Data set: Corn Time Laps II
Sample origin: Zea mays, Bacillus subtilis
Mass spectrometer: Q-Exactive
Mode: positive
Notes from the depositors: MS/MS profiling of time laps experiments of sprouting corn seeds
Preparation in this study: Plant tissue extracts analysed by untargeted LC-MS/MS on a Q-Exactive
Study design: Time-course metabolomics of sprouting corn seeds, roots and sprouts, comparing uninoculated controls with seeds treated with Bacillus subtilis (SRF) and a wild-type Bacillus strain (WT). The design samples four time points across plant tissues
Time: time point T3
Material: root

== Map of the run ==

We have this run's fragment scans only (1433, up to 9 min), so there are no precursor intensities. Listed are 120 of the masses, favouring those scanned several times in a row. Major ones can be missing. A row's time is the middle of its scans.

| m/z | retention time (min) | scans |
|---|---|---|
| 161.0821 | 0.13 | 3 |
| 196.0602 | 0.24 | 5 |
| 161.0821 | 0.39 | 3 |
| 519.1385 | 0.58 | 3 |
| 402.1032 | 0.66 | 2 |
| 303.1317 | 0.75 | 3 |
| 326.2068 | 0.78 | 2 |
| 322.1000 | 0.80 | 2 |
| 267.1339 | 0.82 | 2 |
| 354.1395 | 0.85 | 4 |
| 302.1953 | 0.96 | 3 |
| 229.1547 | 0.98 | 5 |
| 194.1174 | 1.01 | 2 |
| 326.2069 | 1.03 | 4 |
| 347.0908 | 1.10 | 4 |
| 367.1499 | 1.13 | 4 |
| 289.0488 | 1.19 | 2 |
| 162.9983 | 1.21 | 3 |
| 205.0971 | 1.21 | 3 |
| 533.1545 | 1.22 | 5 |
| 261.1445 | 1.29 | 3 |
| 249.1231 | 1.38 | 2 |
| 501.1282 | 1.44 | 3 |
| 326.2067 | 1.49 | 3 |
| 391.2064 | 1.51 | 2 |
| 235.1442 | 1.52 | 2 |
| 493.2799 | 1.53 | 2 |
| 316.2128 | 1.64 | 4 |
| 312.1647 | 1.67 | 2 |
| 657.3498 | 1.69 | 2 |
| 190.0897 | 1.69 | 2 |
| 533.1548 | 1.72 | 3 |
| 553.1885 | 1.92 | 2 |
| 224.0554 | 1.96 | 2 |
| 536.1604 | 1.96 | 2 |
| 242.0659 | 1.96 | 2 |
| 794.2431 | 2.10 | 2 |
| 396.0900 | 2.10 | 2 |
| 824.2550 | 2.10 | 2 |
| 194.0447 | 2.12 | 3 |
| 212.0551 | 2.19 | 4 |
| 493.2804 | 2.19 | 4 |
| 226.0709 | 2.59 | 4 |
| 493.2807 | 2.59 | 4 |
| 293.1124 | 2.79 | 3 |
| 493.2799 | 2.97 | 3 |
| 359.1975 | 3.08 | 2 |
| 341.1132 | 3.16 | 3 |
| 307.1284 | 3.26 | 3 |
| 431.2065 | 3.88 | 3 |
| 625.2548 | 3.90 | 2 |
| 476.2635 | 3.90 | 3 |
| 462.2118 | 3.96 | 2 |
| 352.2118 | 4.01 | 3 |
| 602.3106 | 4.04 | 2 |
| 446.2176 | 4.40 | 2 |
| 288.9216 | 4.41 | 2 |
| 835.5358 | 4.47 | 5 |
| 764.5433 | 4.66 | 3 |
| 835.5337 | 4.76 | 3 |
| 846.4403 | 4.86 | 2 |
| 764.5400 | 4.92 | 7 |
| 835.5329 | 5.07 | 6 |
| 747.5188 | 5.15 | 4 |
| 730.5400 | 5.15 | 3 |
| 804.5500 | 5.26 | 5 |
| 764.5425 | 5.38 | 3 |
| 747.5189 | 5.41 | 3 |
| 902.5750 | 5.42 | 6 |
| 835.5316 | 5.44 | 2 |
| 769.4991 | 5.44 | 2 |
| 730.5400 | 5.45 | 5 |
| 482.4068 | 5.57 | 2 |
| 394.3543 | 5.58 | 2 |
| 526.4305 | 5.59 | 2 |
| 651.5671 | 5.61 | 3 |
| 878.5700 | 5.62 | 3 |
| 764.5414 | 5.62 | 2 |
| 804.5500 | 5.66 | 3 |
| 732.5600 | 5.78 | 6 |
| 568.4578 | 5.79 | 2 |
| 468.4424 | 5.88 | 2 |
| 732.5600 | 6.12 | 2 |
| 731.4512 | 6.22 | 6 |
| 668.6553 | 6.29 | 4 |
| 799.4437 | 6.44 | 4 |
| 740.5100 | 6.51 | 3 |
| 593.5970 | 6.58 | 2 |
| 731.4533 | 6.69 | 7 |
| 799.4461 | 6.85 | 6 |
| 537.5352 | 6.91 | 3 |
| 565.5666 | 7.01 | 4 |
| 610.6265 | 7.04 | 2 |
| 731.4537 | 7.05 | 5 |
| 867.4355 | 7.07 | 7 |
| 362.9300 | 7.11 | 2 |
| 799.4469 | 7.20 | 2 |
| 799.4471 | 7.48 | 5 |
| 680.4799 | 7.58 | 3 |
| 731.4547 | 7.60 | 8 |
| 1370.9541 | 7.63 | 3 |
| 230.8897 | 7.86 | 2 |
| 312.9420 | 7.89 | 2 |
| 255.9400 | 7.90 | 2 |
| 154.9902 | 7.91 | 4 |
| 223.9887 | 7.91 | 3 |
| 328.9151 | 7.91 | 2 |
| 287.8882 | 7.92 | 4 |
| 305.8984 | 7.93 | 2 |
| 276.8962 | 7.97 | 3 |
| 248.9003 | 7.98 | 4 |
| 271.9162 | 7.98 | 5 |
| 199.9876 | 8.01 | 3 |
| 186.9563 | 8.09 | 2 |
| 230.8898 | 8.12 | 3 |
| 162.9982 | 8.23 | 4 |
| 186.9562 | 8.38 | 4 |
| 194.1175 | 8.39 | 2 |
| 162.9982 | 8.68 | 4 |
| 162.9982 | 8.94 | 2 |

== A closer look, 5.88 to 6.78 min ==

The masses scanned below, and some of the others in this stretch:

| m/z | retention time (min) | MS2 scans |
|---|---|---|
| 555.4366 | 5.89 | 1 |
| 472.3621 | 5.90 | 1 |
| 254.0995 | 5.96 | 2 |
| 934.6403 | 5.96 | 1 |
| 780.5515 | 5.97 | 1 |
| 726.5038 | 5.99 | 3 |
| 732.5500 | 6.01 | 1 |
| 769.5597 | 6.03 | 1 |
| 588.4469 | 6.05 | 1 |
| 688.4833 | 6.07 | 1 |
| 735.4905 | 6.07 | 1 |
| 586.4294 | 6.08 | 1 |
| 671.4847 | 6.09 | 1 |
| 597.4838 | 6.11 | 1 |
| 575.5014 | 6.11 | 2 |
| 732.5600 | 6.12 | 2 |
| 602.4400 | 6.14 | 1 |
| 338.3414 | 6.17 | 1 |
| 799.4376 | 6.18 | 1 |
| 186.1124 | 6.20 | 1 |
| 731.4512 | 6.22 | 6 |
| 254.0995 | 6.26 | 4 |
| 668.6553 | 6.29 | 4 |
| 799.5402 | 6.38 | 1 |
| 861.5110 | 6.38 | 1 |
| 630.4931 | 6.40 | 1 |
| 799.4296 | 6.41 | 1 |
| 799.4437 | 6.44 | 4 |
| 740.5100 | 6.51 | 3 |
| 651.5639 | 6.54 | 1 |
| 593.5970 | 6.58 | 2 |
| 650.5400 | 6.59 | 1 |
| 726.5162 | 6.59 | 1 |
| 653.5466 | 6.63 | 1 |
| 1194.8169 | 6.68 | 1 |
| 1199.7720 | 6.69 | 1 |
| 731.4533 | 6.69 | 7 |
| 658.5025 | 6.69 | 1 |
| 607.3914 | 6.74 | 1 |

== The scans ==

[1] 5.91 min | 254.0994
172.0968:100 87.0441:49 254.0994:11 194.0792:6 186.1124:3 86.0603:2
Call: [M+Na]+ of C10H17NO5; best candidate, uncertain: 2-[acetyl(2-acetyloxyethyl)amino]ethyl acetate, CC(=O)OCCN(CCOC(C)=O)C(C)=O. Confidence 0.65. Class: Carboxylic acids and derivatives.
Peak assignments:
- 254.0994 = precursor
- 194.0792 = C8H13NNaO3+
- 172.0968 = C8H14NO3+
- 87.0441 = C4H7O2+
Structure candidates for C10H17NO5 [M+Na]+, most likely first:
- 2-[acetyl(2-acetyloxyethyl)amino]ethyl acetate, CC(=O)OCCN(CCOC(C)=O)C(C)=O, p=0.65
- other, p=0.35

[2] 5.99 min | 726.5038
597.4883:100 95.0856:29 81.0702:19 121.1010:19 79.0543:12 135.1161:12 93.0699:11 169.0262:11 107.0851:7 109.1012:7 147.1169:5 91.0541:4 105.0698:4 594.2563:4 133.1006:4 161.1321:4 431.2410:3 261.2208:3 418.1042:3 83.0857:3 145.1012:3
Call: Tentatively CCC=CCC=CCC=CCCCCCCCC(=O)OC(COC(=O)CCCCCCCC=CCC=CCCCCC)COP(=O)(O)OC or a related isomer (C40H69O8P, [M+NH4]+). Confidence 0.65. Class: Glycerophospholipids.
Peak assignments:
- 597.4883 = C39H65O4+
- 169.0262 = C4H10O5P+
- 147.1169 = C11H15+
- 135.1161 = C10H15+
- 121.1010 = C9H13+
- 109.1012 = C8H13+
- 107.0851 = C8H11+
- 105.0698 = C8H9+
- 95.0856 = C7H11+
- 93.0699 = C7H9+
- 91.0541 = C7H7+
- 81.0702 = C6H9+
- 79.0543 = C6H7+

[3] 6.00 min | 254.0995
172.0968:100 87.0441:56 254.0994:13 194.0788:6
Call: [M+Na]+ of C10H17NO5; best candidate, uncertain: 2-[acetyl(2-acetyloxyethyl)amino]ethyl acetate, CC(=O)OCCN(CCOC(C)=O)C(C)=O. Confidence 0.65. Class: Carboxylic acids and derivatives.
Peak assignments:
- 254.0994 = precursor
- 194.0788 = C8H13NNaO3+
- 172.0968 = C8H14NO3+
- 87.0441 = C4H7O2+
Structure candidates for C10H17NO5 [M+Na]+, most likely first:
- 2-[acetyl(2-acetyloxyethyl)amino]ethyl acetate, CC(=O)OCCN(CCOC(C)=O)C(C)=O, p=0.65
- other, p=0.35

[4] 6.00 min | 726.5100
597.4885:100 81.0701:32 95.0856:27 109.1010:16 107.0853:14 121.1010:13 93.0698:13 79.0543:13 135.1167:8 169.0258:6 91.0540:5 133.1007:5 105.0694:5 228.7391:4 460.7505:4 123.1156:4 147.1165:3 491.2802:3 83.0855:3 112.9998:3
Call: Tentatively CCC=CCC=CCC=CCCCCCCCC(=O)OC(COC(=O)CCCCCCCC=CCC=CCCCCC)COP(=O)(O)OC or a related isomer (C40H69O8P, [M+NH4]+). Confidence 0.65.
Peak assignments:
- 597.4885 = C39H65O4+
- 169.0258 = C4H10O5P+
- 135.1167 = C10H15+
- 133.1007 = C10H13+
- 121.1010 = C9H13+
- 109.1010 = C8H13+
- 107.0853 = C8H11+
- 105.0694 = C8H9+
- 95.0856 = C7H11+
- 93.0698 = C7H9+
- 91.0540 = C7H7+
- 81.0701 = C6H9+
- 79.0543 = C6H7+

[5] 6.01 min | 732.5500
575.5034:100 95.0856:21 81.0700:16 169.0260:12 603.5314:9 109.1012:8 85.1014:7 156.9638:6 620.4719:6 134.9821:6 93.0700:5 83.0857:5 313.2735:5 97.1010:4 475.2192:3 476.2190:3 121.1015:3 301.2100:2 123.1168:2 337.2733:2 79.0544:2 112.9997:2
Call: Ion C40H79NO8P+, likely [M+NH4]+ of C40H75O8P; structure open. Confidence 0.95.
Peak assignments:
- 575.5034 = C37H67O4+
- 313.2735 = C19H37O3+
- 169.0260 = C4H10O5P+
- 109.1012 = C8H13+
- 97.1010 = C7H13+
- 95.0856 = C7H11+
- 93.0700 = C7H9+
- 85.1014 = C6H13+
- 83.0857 = C6H11+
- 81.0700 = C6H9+

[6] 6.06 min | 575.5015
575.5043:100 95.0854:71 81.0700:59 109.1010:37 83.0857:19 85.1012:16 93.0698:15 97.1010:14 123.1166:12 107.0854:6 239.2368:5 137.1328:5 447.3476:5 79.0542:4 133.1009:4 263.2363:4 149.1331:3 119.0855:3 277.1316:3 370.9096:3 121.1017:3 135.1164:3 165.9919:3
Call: Tentative formulas, best first: C37H67O4+ 0.63. Assuming C37H67O4+: peaks explained: 447.3476 C28H47O4+, 263.2363 C18H31O+, 239.2368 C16H31O+, 149.1331 C11H17+, 137.1328 C10H17+, 133.1009 C10H13+, 123.1166 C9H15+, 119.0855 C9H11+, 109.1010 C8H13+, 107.0854 C8H11+, 97.1010 C7H13+, 95.0854 C7H11+, 93.0698 C7H9+, 85.1012 C6H13+, 83.0857 C6H11+, 81.0700 C6H9+, 79.0542 C6H7+.

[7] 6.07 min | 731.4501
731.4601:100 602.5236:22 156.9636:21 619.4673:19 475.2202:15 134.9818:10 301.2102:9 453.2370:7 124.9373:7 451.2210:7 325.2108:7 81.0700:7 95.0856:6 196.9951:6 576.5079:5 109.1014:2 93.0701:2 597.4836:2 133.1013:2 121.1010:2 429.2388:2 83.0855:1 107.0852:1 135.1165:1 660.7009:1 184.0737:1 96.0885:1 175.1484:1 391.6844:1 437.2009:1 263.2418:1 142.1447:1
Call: By mass alone: 135.1165 C10H15+, 133.1013 C10H13+, 121.1010 C9H13+, 109.1014 C8H13+, 107.0852 C8H11+, 95.0856 C7H11+, 93.0701 C7H9+, 83.0855 C6H11+, 81.0700 C6H9+.

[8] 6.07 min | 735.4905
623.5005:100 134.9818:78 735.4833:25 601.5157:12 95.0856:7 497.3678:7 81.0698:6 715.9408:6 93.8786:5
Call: Ion formula probably C40H73NaO8P+. This ion alone may not settle the call. Confidence 0.67.
Peak assignments:
- 601.5157 = C37H70NaO4+
- 134.9818 = CH5NaO4P+
- 95.0856 = C7H11+
- 81.0698 = C6H9+

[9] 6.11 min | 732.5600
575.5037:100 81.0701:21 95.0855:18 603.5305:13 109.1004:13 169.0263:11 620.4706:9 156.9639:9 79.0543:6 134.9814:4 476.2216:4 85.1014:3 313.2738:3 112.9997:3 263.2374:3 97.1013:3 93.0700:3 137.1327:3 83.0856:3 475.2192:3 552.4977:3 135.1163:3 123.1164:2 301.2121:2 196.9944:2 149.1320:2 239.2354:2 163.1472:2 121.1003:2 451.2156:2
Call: By mass alone: 109.1004 C8H13+, 95.0855 C7H11+, 81.0701 C6H9+, 79.0543 C6H7+.

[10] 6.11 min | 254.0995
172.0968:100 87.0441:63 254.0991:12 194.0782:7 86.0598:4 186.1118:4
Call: [M+Na]+ of C10H17NO5; best candidate, uncertain: 2-[acetyl(2-acetyloxyethyl)amino]ethyl acetate, CC(=O)OCCN(CCOC(C)=O)C(C)=O. Confidence 0.65. Class: Carboxylic acids and derivatives.
Peak assignments:
- 254.0991 = precursor
- 194.0782 = C8H13NNaO3+
- 172.0968 = C8H14NO3+
- 87.0441 = C4H7O2+
Structure candidates for C10H17NO5 [M+Na]+, most likely first:
- 2-[acetyl(2-acetyloxyethyl)amino]ethyl acetate, CC(=O)OCCN(CCOC(C)=O)C(C)=O, p=0.65
- other, p=0.35

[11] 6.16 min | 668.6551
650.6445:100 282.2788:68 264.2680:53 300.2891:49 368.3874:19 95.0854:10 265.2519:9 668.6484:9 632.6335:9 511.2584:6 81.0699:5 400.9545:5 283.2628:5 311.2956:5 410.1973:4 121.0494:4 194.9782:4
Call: Probably Cer 42:0;O3, C42H85NO4, as [M+H]+. Confidence 0.70.
Peak assignments:
- 668.6484 = precursor
- 650.6445 = C42H84NO3+
- 632.6335 = C42H82NO2+
- 368.3874 = C24H50NO+
- 311.2956 = C20H39O2+
- 300.2891 = C18H38NO2+
- 283.2628 = C18H35O2+
- 282.2788 = C18H36NO+
- 265.2519 = C18H33O+
- 264.2680 = C18H34N+
- 95.0854 = C7H11+
- 81.0699 = C6H9+

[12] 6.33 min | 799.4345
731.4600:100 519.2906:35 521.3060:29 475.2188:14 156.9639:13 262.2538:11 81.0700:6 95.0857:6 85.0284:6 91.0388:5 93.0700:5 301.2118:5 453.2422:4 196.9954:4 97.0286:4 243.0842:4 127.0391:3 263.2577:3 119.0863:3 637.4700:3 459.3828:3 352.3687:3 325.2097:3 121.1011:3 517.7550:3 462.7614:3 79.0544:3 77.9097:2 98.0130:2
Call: By mass alone: 95.0857 C7H11+, 85.0284 C4H5O2+, 81.0700 C6H9+.

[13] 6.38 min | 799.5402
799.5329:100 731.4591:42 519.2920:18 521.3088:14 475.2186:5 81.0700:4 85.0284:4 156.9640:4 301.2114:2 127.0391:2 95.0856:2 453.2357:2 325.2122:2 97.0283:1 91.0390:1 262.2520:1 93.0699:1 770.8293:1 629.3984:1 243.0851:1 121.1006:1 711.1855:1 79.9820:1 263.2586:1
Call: By mass alone: 85.0284 C4H5O2+, 81.0700 C6H9+.

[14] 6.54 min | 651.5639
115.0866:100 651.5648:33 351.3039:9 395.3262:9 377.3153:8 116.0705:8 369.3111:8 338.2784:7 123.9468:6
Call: By mass alone: 116.0705 C5H10NO2+, 115.0866 C5H11N2O+. Tentative formulas, best first: C39H75N2O5+ 0.12.

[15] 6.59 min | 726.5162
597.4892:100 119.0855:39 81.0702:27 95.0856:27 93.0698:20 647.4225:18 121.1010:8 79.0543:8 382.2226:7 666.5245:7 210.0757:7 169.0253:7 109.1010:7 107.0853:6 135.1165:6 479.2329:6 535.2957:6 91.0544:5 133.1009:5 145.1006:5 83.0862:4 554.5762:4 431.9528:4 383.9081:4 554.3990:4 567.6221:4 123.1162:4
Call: Tentative formulas, best first: C40H72NO10+ 0.54. Assuming C40H72NO10+: fragments: 597.4892 C39H65O4+, 382.2226 C20H32NO6+, 210.0757 C10H12NO4+, 145.1006 C11H13+, 135.1165 C10H15+, 133.1009 C10H13+, 121.1010 C9H13+, 119.0855 C9H11+, 109.1010 C8H13+, 107.0853 C8H11+, 95.0856 C7H11+, 93.0698 C7H9+, 91.0544 C7H7+, 83.0862 C6H11+, 81.0702 C6H9+, 79.0543 C6H7+.

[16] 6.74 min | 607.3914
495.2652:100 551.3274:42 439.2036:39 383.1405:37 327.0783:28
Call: Ion C38H56O4P+, likely [M+H]+ of C38H55O4P; structure open. Confidence 0.86.
Peak assignments:
- 551.3274 = C34H48O4P+
- 495.2652 = C30H40O4P+
- 439.2036 = C26H32O4P+
- 383.1405 = C22H24O4P+
- 327.0783 = C18H16O4P+
Structure candidates for C38H55O4P [M+H]+, most likely first:
- CC(C)(C)c1ccc(OP(=O)(Oc2ccc(C(C)(C)C)cc2C(C)(C)C)Oc2ccc(C(C)(C)C)cc2C(C)(C)C)cc1 (in silico), p=0.16
- (2-tert-butylphenyl) bis(2,4-ditert-butylphenyl) phosphate, CC(C)(C)c1ccc(OP(=O)(Oc2ccccc2C(C)(C)C)Oc2ccc(C(C)(C)C)cc2C(C)(C)C)c(C(C)(C)C)c1, p=0.04
- other, p=0.80

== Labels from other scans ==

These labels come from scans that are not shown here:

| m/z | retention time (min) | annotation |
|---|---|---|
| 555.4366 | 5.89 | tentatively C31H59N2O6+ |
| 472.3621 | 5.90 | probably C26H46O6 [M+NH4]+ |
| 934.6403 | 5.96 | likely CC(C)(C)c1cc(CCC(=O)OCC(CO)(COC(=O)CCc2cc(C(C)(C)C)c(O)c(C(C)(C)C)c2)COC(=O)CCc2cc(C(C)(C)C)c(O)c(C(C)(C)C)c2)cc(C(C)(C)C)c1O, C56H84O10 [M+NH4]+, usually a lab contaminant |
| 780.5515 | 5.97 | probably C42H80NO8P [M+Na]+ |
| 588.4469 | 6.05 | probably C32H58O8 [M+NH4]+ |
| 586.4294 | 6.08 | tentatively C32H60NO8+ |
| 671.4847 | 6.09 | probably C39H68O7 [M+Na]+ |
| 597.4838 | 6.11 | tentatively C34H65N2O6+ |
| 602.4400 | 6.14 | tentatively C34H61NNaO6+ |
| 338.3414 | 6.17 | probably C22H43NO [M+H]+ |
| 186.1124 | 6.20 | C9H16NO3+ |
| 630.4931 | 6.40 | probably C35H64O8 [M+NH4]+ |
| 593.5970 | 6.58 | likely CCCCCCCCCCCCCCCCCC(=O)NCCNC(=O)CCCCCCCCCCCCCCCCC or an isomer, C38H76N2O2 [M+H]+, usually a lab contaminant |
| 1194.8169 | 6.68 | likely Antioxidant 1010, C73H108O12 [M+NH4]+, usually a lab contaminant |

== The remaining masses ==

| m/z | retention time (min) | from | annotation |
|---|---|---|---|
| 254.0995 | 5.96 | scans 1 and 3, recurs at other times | tentatively 2-[acetyl(2-acetyloxyethyl)amino]ethyl acetate, C10H17NO5 [M+Na]+, usually a lab contaminant (perhaps background, or a peak's tail) |
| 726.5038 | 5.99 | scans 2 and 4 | tentatively CCC=CCC=CCC=CCCCCCCCC(=O)OC(COC(=O)CCCCCCCC=CCC=CCCCCC)COP(=O)(O)OC or an isomer, C40H69O8P [M+NH4]+ |
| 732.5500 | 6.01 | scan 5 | probably C40H75O8P [M+NH4]+ |
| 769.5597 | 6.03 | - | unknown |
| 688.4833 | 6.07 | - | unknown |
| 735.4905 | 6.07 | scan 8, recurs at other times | tentatively C40H73NaO8P+ (perhaps background, or a peak's tail) |
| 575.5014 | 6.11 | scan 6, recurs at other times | unknown (perhaps background, or a peak's tail) |
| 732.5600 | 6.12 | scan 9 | unknown |
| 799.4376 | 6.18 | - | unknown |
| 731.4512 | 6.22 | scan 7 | unknown |
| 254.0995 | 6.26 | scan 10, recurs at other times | tentatively 2-[acetyl(2-acetyloxyethyl)amino]ethyl acetate, C10H17NO5 [M+Na]+, usually a lab contaminant (perhaps background, or a peak's tail) |
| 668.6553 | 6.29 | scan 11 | likely Cer 42:0;O3, C42H85NO4 [M+H]+ |
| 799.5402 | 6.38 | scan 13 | unknown |
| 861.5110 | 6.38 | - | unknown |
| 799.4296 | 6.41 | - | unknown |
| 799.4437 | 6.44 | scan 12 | unknown |
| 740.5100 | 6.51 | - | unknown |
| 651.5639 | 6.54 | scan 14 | unknown |
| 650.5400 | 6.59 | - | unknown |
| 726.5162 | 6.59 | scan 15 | unknown |
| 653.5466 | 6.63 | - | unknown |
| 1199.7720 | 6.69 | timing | probably [M+Na]+ of the molecule that gives 1194.8169 (likely Antioxidant 1010), usually a lab contaminant |
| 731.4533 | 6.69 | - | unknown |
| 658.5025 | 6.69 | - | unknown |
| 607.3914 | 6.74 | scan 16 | probably C38H55O4P [M+H]+ |

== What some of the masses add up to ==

- At 6.68 min, 2 masses probably come from one molecule, likely Antioxidant 1010 (C73H108O12), usually a lab contaminant: 1194.8169 [M+NH4]+ and 1199.7720 [M+Na]+.